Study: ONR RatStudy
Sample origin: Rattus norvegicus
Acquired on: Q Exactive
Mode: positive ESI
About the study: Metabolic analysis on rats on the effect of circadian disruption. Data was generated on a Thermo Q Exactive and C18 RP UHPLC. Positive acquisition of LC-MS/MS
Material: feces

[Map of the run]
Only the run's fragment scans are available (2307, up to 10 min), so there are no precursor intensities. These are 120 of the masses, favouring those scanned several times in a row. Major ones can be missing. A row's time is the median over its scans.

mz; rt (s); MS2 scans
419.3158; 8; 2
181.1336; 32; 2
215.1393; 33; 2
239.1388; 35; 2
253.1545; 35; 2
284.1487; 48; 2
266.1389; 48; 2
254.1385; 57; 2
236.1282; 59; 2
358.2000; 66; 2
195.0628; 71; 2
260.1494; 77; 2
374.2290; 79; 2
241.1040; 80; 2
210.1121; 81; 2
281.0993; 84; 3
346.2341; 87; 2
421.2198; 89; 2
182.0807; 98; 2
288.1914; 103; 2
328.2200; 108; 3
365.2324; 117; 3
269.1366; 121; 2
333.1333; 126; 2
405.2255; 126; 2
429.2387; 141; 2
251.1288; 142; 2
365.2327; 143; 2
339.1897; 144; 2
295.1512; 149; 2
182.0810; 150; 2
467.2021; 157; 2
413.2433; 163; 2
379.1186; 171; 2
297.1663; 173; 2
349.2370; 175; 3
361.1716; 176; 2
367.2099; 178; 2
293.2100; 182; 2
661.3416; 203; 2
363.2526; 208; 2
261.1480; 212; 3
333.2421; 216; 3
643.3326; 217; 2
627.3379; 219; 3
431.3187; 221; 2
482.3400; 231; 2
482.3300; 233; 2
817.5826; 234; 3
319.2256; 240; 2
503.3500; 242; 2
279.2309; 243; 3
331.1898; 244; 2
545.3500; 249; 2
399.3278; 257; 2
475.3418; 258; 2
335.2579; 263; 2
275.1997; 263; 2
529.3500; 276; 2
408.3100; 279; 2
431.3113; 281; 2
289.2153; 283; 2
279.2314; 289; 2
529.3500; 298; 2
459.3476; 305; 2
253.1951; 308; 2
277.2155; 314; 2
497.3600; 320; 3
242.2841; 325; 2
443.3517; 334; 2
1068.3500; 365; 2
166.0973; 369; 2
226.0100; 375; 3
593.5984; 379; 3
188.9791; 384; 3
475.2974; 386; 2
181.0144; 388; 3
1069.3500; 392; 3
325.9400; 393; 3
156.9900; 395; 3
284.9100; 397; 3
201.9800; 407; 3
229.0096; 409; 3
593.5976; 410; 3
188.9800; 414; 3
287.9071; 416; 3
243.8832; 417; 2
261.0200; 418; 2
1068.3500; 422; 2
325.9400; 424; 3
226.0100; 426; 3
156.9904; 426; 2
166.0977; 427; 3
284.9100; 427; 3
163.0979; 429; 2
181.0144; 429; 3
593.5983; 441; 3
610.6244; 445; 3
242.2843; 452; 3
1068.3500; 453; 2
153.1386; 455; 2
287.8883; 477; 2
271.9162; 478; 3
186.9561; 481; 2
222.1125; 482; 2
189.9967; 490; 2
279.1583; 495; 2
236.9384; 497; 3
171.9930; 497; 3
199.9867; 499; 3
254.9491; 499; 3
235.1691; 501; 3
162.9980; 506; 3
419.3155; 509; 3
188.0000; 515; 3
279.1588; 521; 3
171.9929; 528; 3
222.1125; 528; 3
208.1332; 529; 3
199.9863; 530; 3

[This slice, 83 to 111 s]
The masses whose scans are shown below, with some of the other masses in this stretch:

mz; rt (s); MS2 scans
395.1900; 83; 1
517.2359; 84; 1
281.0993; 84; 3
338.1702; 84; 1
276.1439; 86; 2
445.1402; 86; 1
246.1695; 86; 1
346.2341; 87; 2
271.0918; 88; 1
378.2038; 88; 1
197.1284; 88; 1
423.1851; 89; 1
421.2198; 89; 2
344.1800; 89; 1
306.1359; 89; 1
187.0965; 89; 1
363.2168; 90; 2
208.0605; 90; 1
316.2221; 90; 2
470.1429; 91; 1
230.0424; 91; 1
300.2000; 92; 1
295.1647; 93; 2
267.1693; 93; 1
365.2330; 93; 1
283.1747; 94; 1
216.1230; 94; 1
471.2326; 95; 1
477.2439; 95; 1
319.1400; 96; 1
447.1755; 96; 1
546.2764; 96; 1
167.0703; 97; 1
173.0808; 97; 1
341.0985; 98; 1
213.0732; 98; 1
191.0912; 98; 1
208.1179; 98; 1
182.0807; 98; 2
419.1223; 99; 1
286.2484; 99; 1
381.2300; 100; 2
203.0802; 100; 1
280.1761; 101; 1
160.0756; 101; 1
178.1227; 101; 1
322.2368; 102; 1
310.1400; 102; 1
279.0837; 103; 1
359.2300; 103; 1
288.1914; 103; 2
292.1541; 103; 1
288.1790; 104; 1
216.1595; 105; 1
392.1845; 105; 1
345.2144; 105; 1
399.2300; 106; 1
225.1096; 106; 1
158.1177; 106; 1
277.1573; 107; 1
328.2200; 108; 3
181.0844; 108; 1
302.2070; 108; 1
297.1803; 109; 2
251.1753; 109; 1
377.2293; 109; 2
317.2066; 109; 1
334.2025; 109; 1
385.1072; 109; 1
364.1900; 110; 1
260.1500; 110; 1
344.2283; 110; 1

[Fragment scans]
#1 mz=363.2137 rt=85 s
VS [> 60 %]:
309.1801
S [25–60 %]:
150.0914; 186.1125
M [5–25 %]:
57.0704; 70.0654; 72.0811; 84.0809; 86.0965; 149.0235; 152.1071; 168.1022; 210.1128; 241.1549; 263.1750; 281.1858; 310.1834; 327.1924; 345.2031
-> C16H31N2O7+; most likely C16H30N2O7 as [M+H]+. No structure assigned. Estimated probability 0.91. Class: Carboxylic acids and derivatives.
Assigned peaks:
  m/z 345.2031 C16H29N2O6+
  m/z 327.1924 C16H27N2O5+
  m/z 309.1801 C16H25N2O4+
  m/z 281.1858 C15H25N2O3+
  m/z 263.1750 C15H23N2O2+
  m/z 241.1549 C12H21N2O3+
  m/z 186.1125 C9H16NO3+
  m/z 168.1022 C9H14NO2+
  m/z 152.1071 C9H14NO+
  m/z 150.0914 C9H12NO+
  m/z 149.0235 C8H5O3+
  m/z 86.0965 C5H12N+
  m/z 84.0809 C5H10N+
  m/z 72.0811 C4H10N+
  m/z 70.0654 C4H8N+
  m/z 57.0704 C4H9+

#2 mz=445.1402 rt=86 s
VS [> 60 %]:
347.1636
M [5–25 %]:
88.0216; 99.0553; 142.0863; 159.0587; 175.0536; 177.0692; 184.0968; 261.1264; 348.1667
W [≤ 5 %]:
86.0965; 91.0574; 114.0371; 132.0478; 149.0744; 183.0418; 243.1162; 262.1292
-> C15H30N2O9PS+; most likely C15H29N2O9PS as [M+H]+. No structure assigned. Estimated probability 0.96. Class: Carboxylic acids and derivatives.
Assigned peaks:
  m/z 347.1636 C15H27N2O5S+
  m/z 184.0968 C9H14NO3+
  m/z 183.0418 C5H12O5P+
  m/z 159.0587 C6H11N2OS+
  m/z 142.0863 C7H12NO2+
  m/z 132.0478 C5H10NOS+
  m/z 99.0553 C4H7N2O+
  m/z 88.0216 C3H6NS+
Structure candidates for C15H29N2O9PS [M+H]+, most likely first:
  CC(O)CC(=O)SCCNC(=O)CCNC(=O)C(O)C(C)(C)COP(=O)(O)O (in silico) 0.17
  something else 0.83

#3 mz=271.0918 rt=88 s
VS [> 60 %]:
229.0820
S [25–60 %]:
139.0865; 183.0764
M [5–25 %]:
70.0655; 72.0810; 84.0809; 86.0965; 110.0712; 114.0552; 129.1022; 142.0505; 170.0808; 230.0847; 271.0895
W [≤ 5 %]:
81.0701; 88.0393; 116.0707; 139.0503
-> Composition C11H15N2O6+; not identified further. Estimated probability 0.90.
Assigned peaks:
  m/z 271.0895 C11H15N2O6+ precursor
  m/z 229.0820 C9H13N2O5+
  m/z 183.0764 C8H11N2O3+
  m/z 170.0808 C8H12NO3+
  m/z 142.0505 C6H8NO3+
  m/z 139.0865 C7H11N2O+
  m/z 116.0707 C5H10NO2+
  m/z 114.0552 C5H8NO2+
  m/z 86.0965 C5H12N+
  m/z 84.0809 C5H10N+
  m/z 81.0701 C6H9+
  m/z 72.0810 C4H10N+
  m/z 70.0655 C4H8N+

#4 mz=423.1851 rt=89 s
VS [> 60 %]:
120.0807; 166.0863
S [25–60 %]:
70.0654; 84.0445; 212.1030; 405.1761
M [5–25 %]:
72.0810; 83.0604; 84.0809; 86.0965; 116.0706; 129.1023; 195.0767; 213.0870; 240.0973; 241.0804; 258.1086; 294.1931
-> C19H27N4O7+; most likely C19H26N4O7 as [M+H]+. No structure assigned. Estimated probability 0.99.
Assigned peaks:
  m/z 405.1761 C19H25N4O6+
  m/z 294.1931 C16H26N2O3+•
  m/z 258.1086 C10H16N3O5+
  m/z 241.0804 C10H13N2O5+
  m/z 240.0973 C10H14N3O4+
  m/z 213.0870 C9H13N2O4+
  m/z 212.1030 C9H14N3O3+
  m/z 195.0767 C9H11N2O3+
  m/z 166.0863 C9H12NO2+
  m/z 129.1023 C6H13N2O+
  m/z 120.0807 C8H10N+
  m/z 116.0706 C5H10NO2+
  m/z 86.0965 C5H12N+
  m/z 84.0809 C5H10N+
  m/z 84.0445 C4H6NO+
  m/z 83.0604 C4H7N2+
  m/z 72.0810 C4H10N+
  m/z 70.0654 C4H8N+
Structure candidates for C19H26N4O7 [M+H]+, most likely first:
  Gln-Glu-Phe, NC(=O)CCC(N)C(=O)NC(CCC(=O)O)C(=O)NC(Cc1ccccc1)C(=O)O 0.27
  Glu-Gln-Phe, NC(=O)CCC(NC(=O)C(N)CCC(=O)O)C(=O)NC(Cc1ccccc1)C(=O)O 0.10
  something else 0.63

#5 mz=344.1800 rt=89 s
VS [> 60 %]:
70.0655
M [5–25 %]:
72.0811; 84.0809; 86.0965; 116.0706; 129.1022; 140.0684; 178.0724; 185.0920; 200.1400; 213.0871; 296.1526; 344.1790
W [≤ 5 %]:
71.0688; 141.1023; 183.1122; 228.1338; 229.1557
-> Tentatively Asp-Pro-Ile, CCC(C)C(NC(=O)C1CCCN1C(=O)C(N)CC(=O)O)C(=O)O or a related isomer (C15H25N3O6, [M+H]+). Estimated probability 0.51.
Assigned peaks:
  m/z 344.1790 C15H26N3O6+ precursor
  m/z 229.1557 C11H21N2O3+
  m/z 228.1338 C10H18N3O3+
  m/z 213.0871 C9H13N2O4+
  m/z 200.1400 C9H18N3O2+
  m/z 185.0920 C8H13N2O3+
  m/z 183.1122 C9H15N2O2+
  m/z 178.0724 C6H12NO5+
  m/z 141.1023 C7H13N2O+
  m/z 129.1022 C6H13N2O+
  m/z 116.0706 C5H10NO2+
  m/z 86.0965 C5H12N+
  m/z 84.0809 C5H10N+
  m/z 72.0811 C4H10N+
  m/z 70.0655 C4H8N+
Structure candidates for C15H25N3O6 [M+H]+, most likely first:
  Asp-Pro-Ile, CCC(C)C(NC(=O)C1CCCN1C(=O)C(N)CC(=O)O)C(=O)O 0.24
  Asp-Pro-Leu, CC(C)CC(NC(=O)C1CCCN1C(=O)C(N)CC(=O)O)C(=O)O 0.05
  Asp-Ile-Pro, CCC(C)C(NC(=O)C(N)CC(=O)O)C(=O)N1CCCC1C(=O)O 0.04
  Pro-Asp-Ile, CCC(C)C(NC(=O)C(CC(=O)O)NC(=O)C1CCCN1)C(=O)O 0.03
  something else 0.64

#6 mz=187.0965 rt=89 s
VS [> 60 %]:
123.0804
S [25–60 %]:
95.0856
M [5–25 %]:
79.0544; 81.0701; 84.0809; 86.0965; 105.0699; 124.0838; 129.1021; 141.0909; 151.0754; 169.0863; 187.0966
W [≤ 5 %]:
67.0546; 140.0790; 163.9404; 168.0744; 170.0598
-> Losses from the precursor: 2 H2O to 151.0754, CH2O2 to 141.0909, CH2O2 + H2O to 123.0804. Low-mass fragments fit 95.0856 C7H11+, 84.0809 C5H10N+, 81.0701 C6H9+, 79.0544 C6H7+.

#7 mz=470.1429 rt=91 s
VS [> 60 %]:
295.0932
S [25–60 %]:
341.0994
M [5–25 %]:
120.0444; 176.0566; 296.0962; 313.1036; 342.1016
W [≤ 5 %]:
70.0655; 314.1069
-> C20H20N7O7+; most likely C20H19N7O7 as [M+H]+. No structure assigned. Estimated probability 0.99. Class: Carboxylic acids and derivatives.
Assigned peaks:
  m/z 341.0994 C15H13N6O4+
  m/z 120.0444 C7H6NO+
Structure candidates for C20H19N7O7 [M+H]+, most likely first:
  N=c1nc(O)c2nc(CN(C=O)c3ccc(C(=O)NC(CCC(=O)O)C(=O)O)cc3)cnc2[nH]1 0.45
  something else 0.55

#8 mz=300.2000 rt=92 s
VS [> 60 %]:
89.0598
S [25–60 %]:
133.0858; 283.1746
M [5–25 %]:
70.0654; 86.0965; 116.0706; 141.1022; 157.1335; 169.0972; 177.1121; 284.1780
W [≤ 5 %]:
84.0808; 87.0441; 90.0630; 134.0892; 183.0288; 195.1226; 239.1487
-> Composition C12H30NO7+; not identified further. Estimated probability 1.00. Class: Organooxygen compounds.
Assigned peaks:
  m/z 283.1746 C12H27O7+
  m/z 133.0858 C6H13O3+
  m/z 89.0598 C4H9O2+

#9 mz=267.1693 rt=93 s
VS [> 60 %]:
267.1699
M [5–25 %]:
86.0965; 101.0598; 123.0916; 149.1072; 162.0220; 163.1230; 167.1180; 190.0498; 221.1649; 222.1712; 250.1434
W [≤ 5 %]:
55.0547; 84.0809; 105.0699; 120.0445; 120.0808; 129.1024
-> Ion formula probably C14H23N2O3+. Estimated probability 0.67.
Assigned peaks:
  m/z 267.1699 C14H23N2O3+ precursor
  m/z 250.1434 C14H20NO3+
  m/z 222.1712 C13H22N2O+•
  m/z 221.1649 C13H21N2O+
  m/z 167.1180 C9H15N2O+
  m/z 163.1230 C10H15N2+
  m/z 149.1072 C9H13N2+
  m/z 129.1024 C6H13N2O+
  m/z 123.0916 C7H11N2+
  m/z 120.0808 C8H10N+
  m/z 120.0445 C7H6NO+
  m/z 105.0699 C8H9+
  m/z 101.0598 C5H9O2+
  m/z 86.0965 C5H12N+
  m/z 84.0809 C5H10N+
  m/z 55.0547 C4H7+

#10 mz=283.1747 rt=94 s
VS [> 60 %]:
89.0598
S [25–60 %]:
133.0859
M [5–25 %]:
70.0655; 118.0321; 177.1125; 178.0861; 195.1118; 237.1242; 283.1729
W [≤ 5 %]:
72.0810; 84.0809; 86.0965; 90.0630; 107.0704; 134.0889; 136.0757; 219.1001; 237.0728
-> Tentatively Hexaethylene glycol, OCCOCCOCCOCCOCCOCCO (C12H26O7, [M+H]+). This scan alone may not settle the call. Estimated probability 0.52.
Assigned peaks:
  m/z 283.1729 C12H27O7+ precursor
  m/z 177.1125 C8H17O4+
  m/z 133.0859 C6H13O3+
  m/z 89.0598 C4H9O2+
Structure candidates for C12H26O7 [M+H]+, most likely first:
  Hexaethylene glycol, OCCOCCOCCOCCOCCOCCO 0.52
  something else 0.48

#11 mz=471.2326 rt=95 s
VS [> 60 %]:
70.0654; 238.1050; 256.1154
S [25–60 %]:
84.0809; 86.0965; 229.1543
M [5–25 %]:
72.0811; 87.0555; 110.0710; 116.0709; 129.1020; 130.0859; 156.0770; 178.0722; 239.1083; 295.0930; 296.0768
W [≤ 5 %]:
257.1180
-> Low-mass fragments fit 116.0709 C5H10NO2+, 87.0555 C3H7N2O+, 86.0965 C5H12N+, 84.0809 C5H10N+, 72.0811 C4H10N+, 70.0654 C4H8N+. Tentative formulas, best first: C22H35N2O9+ 0.09.

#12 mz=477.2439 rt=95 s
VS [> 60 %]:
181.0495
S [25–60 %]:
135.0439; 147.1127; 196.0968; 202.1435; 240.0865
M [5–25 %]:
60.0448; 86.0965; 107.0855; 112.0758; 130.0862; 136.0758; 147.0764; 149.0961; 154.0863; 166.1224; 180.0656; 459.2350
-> Losses from the precursor: H2O to 459.2350. Low-mass fragments fit 107.0855 C8H11+, 86.0965 C5H12N+, 60.0448 C2H6NO+.

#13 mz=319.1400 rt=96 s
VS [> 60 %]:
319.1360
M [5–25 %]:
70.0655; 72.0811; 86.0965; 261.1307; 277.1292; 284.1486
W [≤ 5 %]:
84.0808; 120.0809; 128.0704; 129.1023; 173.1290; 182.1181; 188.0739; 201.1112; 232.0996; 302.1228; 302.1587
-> Losses from the precursor: C2H2O to 277.1292. Low-mass fragments fit 120.0809 C8H10N+, 86.0965 C5H12N+, 84.0808 C5H10N+, 72.0811 C4H10N+, 70.0655 C4H8N+.

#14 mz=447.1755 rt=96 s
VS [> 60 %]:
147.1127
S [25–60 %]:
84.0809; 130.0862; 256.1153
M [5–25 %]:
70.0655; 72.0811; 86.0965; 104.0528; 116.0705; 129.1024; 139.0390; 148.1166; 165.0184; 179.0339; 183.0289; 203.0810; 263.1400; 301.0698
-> C22H27N2O8+; most likely C22H26N2O8 as [M+H]+. No structure assigned. Estimated probability 0.91.
Assigned peaks:
  m/z 301.0698 C16H13O6+
  m/z 263.1400 C14H19N2O3+
  m/z 203.0810 C11H11N2O2+
  m/z 183.0289 C8H7O5+
  m/z 179.0339 C9H7O4+
  m/z 165.0184 C8H5O4+
  m/z 147.1127 C6H15N2O2+
  m/z 139.0390 C7H7O3+
  m/z 130.0862 C6H12NO2+
  m/z 129.1024 C6H13N2O+
  m/z 116.0705 C5H10NO2+
  m/z 86.0965 C5H12N+
  m/z 84.0809 C5H10N+
  m/z 72.0811 C4H10N+
  m/z 70.0655 C4H8N+

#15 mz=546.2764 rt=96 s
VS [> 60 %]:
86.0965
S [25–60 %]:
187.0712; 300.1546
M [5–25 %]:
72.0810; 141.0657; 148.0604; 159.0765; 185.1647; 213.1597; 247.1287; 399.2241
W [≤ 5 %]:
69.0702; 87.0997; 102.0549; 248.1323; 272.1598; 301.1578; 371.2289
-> C23H40N5O10+; most likely C23H39N5O10 as [M+H]+. No structure assigned. Estimated probability 0.97. Class: Carboxylic acids and derivatives.
Assigned peaks:
  m/z 300.1546 C13H22N3O5+
  m/z 272.1598 C12H22N3O4+
  m/z 247.1287 C10H19N2O5+
  m/z 213.1597 C11H21N2O2+
  m/z 187.0712 C7H11N2O4+
  m/z 185.1647 C10H21N2O+
  m/z 159.0765 C6H11N2O3+
  m/z 148.0604 C5H10NO4+
  m/z 141.0657 C6H9N2O2+
  m/z 86.0965 C5H12N+
  m/z 72.0810 C4H10N+
Structure candidates for C23H39N5O10 [M+H]+, most likely first:
  CCC(C)C(NC(=O)C(CCC(=O)O)NC(=O)CN)C(=O)NC(C(=O)NC(CCC(=O)O)C(=O)O)C(C)C (in silico) 0.13
  something else 0.87

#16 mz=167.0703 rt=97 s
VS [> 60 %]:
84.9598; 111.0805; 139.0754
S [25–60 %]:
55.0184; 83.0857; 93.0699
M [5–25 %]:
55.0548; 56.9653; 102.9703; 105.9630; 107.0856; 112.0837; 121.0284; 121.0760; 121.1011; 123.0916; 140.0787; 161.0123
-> Composition C9H11O3+; not identified further. Estimated probability 1.00.
Assigned peaks:
  m/z 139.0754 C8H11O2+
  m/z 121.0284 C7H5O2+
  m/z 111.0805 C7H11O+
  m/z 93.0699 C7H9+
  m/z 83.0857 C6H11+
  m/z 55.0548 C4H7+
  m/z 55.0184 C3H3O+

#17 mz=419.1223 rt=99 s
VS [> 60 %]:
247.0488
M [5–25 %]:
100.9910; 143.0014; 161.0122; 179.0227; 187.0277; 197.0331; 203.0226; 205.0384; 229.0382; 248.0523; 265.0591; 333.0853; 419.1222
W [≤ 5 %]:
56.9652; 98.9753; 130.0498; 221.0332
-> Reads as metal adduct ion. Estimated probability 0.65.

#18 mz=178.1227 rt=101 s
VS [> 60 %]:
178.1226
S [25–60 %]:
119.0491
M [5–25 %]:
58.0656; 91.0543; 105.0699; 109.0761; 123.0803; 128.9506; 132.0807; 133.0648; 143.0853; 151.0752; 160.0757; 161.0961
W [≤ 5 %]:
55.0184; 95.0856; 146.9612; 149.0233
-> Composition C11H16NO+; not identified further. Estimated probability 0.99.
Assigned peaks:
  m/z 178.1226 C11H16NO+ precursor
  m/z 161.0961 C11H13O+
  m/z 143.0853 C11H11+
  m/z 133.0648 C9H9O+
  m/z 132.0807 C9H10N+
  m/z 123.0803 C8H11O+
  m/z 119.0491 C8H7O+
  m/z 105.0699 C8H9+
  m/z 95.0856 C7H11+
  m/z 91.0543 C7H7+
  m/z 58.0656 C3H8N+
  m/z 55.0184 C3H3O+
Structure candidates for C11H16NO [M]+, most likely first:
  (2-formylphenyl)methyl-trimethylazanium, C[N+](C)(C)Cc1ccccc1C=O 0.17
  (3-formylphenyl)methyl-trimethylazanium, C[N+](C)(C)Cc1cccc(C=O)c1 0.05
  trimethyl(phenacyl)azanium, C[N+](C)(C)CC(=O)c1ccccc1 0.03
  something else 0.75

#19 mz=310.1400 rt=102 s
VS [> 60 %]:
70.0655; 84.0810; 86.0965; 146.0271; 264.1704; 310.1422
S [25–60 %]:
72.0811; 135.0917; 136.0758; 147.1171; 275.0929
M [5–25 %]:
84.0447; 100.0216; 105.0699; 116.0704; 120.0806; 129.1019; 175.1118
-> Low-mass fragments fit 147.1171 C11H15+, 120.0806 C8H10N+, 116.0704 C5H10NO2+, 105.0699 C8H9+, 86.0965 C5H12N+, 84.0810 C5H10N+, 84.0447 C4H6NO+, 72.0811 C4H10N+, 70.0655 C4H8N+.

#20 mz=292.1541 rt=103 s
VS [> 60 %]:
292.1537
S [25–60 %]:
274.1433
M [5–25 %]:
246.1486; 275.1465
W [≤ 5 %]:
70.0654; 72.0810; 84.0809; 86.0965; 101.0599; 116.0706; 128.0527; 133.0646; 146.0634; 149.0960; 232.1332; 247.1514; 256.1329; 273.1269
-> C16H22NO4+; most likely C16H21NO4 as [M+H]+. No structure assigned. Estimated probability 0.82.
Assigned peaks:
  m/z 292.1537 C16H22NO4+ precursor
  m/z 274.1433 C16H20NO3+
  m/z 256.1329 C16H18NO2+
  m/z 246.1486 C15H20NO2+
  m/z 232.1332 C14H18NO2+
  m/z 149.0960 C10H13O+
  m/z 133.0646 C9H9O+
  m/z 86.0965 C5H12N+
  m/z 84.0809 C5H10N+
  m/z 72.0810 C4H10N+
  m/z 70.0654 C4H8N+

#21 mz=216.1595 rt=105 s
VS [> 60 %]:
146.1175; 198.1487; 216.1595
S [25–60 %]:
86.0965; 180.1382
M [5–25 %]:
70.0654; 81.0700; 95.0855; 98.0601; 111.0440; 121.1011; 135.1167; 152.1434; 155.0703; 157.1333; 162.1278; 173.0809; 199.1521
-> C11H22NO3+; most likely C11H21NO3 as [M+H]+. No structure assigned. Estimated probability 0.88.
Assigned peaks:
  m/z 216.1595 C11H22NO3+ precursor
  m/z 198.1487 C11H20NO2+
  m/z 180.1382 C11H18NO+
  m/z 162.1278 C11H16N+
  m/z 152.1434 C10H18N+
  m/z 146.1175 C7H16NO2+
  m/z 135.1167 C10H15+
  m/z 111.0440 C6H7O2+
  m/z 98.0601 C5H8NO+
  m/z 95.0855 C7H11+
  m/z 86.0965 C5H12N+
  m/z 81.0700 C6H9+
  m/z 70.0654 C4H8N+

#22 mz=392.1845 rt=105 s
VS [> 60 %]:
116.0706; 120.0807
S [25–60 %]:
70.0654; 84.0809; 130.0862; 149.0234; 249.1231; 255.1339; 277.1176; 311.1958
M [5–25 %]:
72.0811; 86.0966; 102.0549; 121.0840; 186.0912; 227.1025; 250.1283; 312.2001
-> [M+H]+ of C19H25N3O6; probably Phe-Glu-Pro, NC(Cc1ccccc1)C(=O)NC(CCC(=O)O)C(=O)N1CCCC1C(=O)O or a near isomer. Estimated probability 0.71. Class: Carboxylic acids and derivatives.
Assigned peaks:
  m/z 277.1176 C14H17N2O4+
  m/z 255.1339 C12H19N2O4+
  m/z 249.1231 C13H17N2O3+
  m/z 227.1025 C10H15N2O4+
  m/z 186.0912 C12H12NO+
  m/z 149.0234 C8H5O3+
  m/z 130.0862 C6H12NO2+
  m/z 120.0807 C8H10N+
  m/z 116.0706 C5H10NO2+
  m/z 102.0549 C4H8NO2+
  m/z 86.0966 C5H12N+
  m/z 84.0809 C5H10N+
  m/z 72.0811 C4H10N+
  m/z 70.0654 C4H8N+

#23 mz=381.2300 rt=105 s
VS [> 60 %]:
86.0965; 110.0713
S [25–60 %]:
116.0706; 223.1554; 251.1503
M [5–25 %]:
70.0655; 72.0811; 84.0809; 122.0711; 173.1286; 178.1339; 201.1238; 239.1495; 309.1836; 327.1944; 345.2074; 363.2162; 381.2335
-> Losses from the precursor: 2 H2O to 345.2074. Low-mass fragments fit 116.0706 C5H10NO2+, 86.0965 C5H12N+, 84.0809 C5H10N+, 72.0811 C4H10N+, 70.0655 C4H8N+. Tentative formulas, best first: C22H29N4O2+ 0.13.

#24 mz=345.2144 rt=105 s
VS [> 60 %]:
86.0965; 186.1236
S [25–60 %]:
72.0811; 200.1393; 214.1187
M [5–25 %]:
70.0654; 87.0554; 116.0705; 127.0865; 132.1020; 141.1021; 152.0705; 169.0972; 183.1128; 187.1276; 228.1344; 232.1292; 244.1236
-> C15H29N4O5+; most likely C15H28N4O5 as [M+H]+. No structure assigned. Estimated probability 0.87.
Assigned peaks:
  m/z 232.1292 C9H18N3O4+
  m/z 228.1344 C10H18N3O3+
  m/z 214.1187 C9H16N3O3+
  m/z 200.1393 C9H18N3O2+
  m/z 186.1236 C8H16N3O2+
  m/z 183.1128 C9H15N2O2+
  m/z 169.0972 C8H13N2O2+
  m/z 152.0705 C8H10NO2+
  m/z 141.1021 C7H13N2O+
  m/z 132.1020 C6H14NO2+
  m/z 127.0865 C6H11N2O+
  m/z 116.0705 C5H10NO2+
  m/z 87.0554 C3H7N2O+
  m/z 86.0965 C5H12N+
  m/z 72.0811 C4H10N+
  m/z 70.0654 C4H8N+
Structure candidates for C15H28N4O5 [M+H]+, most likely first:
  Val-Asn-Ile, CCC(C)C(NC(=O)C(CC(N)=O)NC(=O)C(N)C(C)C)C(=O)O 0.16
  Val-Asn-Leu, CC(C)CC(NC(=O)C(CC(N)=O)NC(=O)C(N)C(C)C)C(=O)O 0.14
  something else 0.70

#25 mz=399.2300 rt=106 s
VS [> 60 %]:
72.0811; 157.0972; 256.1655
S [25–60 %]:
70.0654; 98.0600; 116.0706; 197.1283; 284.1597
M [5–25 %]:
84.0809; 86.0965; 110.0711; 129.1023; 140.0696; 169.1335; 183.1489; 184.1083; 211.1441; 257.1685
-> Low-mass fragments fit 116.0706 C5H10NO2+, 86.0965 C5H12N+, 84.0809 C5H10N+, 72.0811 C4H10N+, 70.0654 C4H8N+. Tentative formulas, best first: C20H35N2O4S+ 0.15.

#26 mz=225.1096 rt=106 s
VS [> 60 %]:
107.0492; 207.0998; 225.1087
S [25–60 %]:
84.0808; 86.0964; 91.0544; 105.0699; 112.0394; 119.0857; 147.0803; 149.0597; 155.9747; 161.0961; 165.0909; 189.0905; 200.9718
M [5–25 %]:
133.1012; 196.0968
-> Losses from the precursor: H2O to 207.0998. Low-mass fragments fit 86.0964 C5H12N+, 84.0808 C5H10N+.

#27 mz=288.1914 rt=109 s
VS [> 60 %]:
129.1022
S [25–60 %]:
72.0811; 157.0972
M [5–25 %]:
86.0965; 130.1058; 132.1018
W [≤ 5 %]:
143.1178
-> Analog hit: ValylIsoleucine | CCC(C)C(NC(=O)C(N)C(C)C)C(=O)O | [M+H]+ | delta +57.0215 | +C2H3NO. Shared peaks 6, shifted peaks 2. Ion C13H26N3O4+, neutral C13H25N3O4. The formula is firmer than the structure.
Assigned peaks:
  m/z 143.1178 C7H15N2O+
  m/z 132.1018 C6H14NO2+
  m/z 129.1022 C6H13N2O+
  m/z 86.0965 C5H12N+
  m/z 72.0811 C4H10N+

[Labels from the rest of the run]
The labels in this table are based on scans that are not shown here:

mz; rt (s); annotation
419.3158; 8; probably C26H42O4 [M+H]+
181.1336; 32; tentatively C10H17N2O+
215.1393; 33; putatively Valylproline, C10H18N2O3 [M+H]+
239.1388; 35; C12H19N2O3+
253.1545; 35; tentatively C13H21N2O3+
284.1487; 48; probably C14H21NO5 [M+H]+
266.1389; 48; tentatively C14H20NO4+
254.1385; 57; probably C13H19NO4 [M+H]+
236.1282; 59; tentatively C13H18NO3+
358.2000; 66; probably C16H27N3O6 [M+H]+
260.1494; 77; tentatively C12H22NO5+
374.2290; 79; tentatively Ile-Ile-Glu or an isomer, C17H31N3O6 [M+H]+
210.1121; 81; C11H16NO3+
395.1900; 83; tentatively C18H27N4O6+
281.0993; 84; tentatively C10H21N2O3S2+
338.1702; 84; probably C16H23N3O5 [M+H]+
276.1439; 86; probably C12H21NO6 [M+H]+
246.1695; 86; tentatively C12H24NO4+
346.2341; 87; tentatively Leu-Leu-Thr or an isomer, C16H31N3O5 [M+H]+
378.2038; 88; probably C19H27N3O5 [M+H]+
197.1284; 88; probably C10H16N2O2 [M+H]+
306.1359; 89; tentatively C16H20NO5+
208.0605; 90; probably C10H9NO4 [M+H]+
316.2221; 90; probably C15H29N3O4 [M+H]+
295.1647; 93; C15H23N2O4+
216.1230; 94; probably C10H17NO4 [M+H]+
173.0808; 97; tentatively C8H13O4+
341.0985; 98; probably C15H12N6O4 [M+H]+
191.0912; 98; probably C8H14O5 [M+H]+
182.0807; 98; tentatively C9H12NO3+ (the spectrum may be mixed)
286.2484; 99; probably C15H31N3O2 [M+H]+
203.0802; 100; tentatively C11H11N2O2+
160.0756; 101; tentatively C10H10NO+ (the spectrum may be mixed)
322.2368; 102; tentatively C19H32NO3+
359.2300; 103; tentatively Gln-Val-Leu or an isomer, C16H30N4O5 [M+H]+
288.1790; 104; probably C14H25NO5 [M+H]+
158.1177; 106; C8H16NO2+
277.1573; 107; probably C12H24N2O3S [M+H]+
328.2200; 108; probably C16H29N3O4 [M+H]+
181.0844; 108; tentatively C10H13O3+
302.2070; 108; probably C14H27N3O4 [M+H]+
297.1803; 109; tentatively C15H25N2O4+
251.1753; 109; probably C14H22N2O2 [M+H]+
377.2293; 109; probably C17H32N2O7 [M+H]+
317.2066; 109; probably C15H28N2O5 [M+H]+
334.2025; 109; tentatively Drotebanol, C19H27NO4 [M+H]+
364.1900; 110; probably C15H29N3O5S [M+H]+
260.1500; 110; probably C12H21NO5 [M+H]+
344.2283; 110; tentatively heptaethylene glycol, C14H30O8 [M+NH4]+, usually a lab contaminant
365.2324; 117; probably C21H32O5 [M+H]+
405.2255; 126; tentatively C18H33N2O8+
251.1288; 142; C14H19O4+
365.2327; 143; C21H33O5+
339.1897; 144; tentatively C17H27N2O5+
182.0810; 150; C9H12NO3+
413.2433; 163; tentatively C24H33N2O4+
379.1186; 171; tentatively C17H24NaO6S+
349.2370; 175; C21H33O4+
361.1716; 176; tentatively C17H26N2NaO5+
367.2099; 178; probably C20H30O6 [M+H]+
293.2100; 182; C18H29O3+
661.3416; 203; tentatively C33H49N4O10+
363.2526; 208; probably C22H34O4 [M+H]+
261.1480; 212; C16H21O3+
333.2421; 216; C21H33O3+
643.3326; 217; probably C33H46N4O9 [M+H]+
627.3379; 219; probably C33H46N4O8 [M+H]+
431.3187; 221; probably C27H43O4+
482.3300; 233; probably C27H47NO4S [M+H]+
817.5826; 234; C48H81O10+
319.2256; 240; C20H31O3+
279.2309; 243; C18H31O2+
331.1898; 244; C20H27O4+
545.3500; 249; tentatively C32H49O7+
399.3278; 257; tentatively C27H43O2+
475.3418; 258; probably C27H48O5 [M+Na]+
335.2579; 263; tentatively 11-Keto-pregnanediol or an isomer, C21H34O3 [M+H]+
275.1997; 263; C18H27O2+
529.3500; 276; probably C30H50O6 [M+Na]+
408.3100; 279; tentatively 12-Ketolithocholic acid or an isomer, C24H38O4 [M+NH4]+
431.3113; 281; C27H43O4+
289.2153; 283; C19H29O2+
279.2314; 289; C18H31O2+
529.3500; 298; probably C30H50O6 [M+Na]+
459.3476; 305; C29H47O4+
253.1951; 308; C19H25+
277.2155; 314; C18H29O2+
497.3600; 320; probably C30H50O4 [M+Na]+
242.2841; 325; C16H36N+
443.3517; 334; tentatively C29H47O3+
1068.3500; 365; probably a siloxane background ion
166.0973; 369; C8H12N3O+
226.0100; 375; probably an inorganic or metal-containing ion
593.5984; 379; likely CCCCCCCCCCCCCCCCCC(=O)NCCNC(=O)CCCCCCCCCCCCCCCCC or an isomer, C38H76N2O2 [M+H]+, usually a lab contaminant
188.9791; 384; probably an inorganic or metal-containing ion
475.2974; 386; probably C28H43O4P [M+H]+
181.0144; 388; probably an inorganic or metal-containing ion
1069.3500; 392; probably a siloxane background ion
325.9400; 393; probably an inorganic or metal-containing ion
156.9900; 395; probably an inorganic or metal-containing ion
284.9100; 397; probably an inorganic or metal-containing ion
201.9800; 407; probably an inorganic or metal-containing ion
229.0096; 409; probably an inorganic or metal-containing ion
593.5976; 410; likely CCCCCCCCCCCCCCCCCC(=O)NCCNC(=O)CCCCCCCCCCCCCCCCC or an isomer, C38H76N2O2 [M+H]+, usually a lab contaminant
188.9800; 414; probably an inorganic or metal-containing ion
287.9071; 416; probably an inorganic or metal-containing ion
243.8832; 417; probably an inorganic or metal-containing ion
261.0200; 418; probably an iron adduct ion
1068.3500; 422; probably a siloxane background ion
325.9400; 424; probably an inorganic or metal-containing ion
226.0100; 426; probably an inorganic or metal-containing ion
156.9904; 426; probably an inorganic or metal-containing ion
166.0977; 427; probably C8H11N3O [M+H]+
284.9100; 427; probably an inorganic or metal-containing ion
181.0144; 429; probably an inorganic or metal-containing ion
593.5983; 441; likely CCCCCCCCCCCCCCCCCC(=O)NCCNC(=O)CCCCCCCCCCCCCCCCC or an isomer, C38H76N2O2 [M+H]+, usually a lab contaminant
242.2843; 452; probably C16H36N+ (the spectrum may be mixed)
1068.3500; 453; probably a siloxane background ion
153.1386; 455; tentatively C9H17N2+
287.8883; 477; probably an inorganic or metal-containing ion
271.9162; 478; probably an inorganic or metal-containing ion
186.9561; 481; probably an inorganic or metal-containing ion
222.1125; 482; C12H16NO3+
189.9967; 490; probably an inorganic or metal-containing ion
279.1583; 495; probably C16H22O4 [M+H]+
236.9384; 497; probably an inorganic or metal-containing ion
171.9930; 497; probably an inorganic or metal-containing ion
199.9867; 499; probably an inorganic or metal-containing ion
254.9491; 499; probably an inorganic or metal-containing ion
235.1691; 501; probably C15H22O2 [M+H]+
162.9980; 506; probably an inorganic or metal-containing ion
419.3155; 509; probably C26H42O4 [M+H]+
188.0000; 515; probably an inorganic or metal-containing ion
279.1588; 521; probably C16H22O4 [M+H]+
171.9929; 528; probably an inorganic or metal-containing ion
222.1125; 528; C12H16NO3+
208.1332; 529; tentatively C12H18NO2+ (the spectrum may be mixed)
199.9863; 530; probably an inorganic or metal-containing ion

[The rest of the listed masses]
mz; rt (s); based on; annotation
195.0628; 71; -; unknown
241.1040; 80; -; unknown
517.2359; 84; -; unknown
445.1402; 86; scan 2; probably C15H29N2O9PS [M+H]+
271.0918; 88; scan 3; C11H15N2O6+
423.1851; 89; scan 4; probably C19H26N4O7 [M+H]+
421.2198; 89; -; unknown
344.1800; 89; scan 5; tentatively Asp-Pro-Ile or an isomer, C15H25N3O6 [M+H]+
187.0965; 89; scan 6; unknown
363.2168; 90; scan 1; probably C16H30N2O7 [M+H]+
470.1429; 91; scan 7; probably C20H19N7O7 [M+H]+
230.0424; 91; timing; probably [M+Na]+ of the molecule that gives 208.0605 (C10H9NO4)
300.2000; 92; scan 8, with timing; probably [M+NH4]+ of the molecule that gives 283.1747 (tentatively Hexaethylene glycol), usually a lab contaminant
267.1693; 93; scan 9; tentatively C14H23N2O3+
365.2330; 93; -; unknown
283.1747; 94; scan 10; tentatively Hexaethylene glycol, C12H26O7 [M+H]+, usually a lab contaminant
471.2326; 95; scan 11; unknown
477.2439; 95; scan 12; unknown
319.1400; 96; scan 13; unknown
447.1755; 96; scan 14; probably C22H26N2O8 [M+H]+
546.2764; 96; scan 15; probably C23H39N5O10 [M+H]+
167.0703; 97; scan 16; C9H11O3+
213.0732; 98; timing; probably [M+Na]+ of the molecule that gives 191.0912 (C8H14O5)
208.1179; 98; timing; probably [M+NH4]+ of the molecule that gives 191.0912 (C8H14O5)
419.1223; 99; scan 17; probably a metal adduct ion
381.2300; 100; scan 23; unknown
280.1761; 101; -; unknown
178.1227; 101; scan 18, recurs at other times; C11H16NO+ (perhaps background, or a peak's tail)
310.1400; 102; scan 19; unknown
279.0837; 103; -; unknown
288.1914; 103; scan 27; probably C13H25N3O4 [M+H]+
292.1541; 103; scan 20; probably C16H21NO4 [M+H]+
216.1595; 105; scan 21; probably C11H21NO3 [M+H]+
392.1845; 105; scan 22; likely Phe-Glu-Pro or an isomer, C19H25N3O6 [M+H]+
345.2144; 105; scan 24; probably C15H28N4O5 [M+H]+
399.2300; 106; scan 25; unknown
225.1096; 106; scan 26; unknown
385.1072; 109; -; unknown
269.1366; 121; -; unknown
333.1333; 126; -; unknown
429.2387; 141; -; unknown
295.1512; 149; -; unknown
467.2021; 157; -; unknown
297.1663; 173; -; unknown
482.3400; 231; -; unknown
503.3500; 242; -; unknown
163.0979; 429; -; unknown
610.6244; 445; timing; probably [M+NH4]+ of the molecule that gives 593.5983 (C38H76N2O2), usually a lab contaminant

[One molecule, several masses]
- At 90 s, 2 masses probably come from one molecule, C10H9NO4: 208.0605 [M+H]+ and 230.0424 [M+Na]+.
- At 94 s, 2 masses probably come from one molecule, tentatively Hexaethylene glycol (C12H26O7), usually a lab contaminant: 283.1747 [M+H]+ and 300.2000 [M+NH4]+.
- At 98 s, 3 masses probably come from one molecule, C8H14O5: 191.0912 [M+H]+, 213.0732 [M+Na]+ and 208.1179 [M+NH4]+.
- At 441 s, 2 masses probably come from one molecule, likely CCCCCCCCCCCCCCCCCC(=O)NCCNC(=O)CCCCCCCCCCCCCCCCC or an isomer (C38H76N2O2), usually a lab contaminant: 593.5983 [M+H]+ and 610.6244 [M+NH4]+.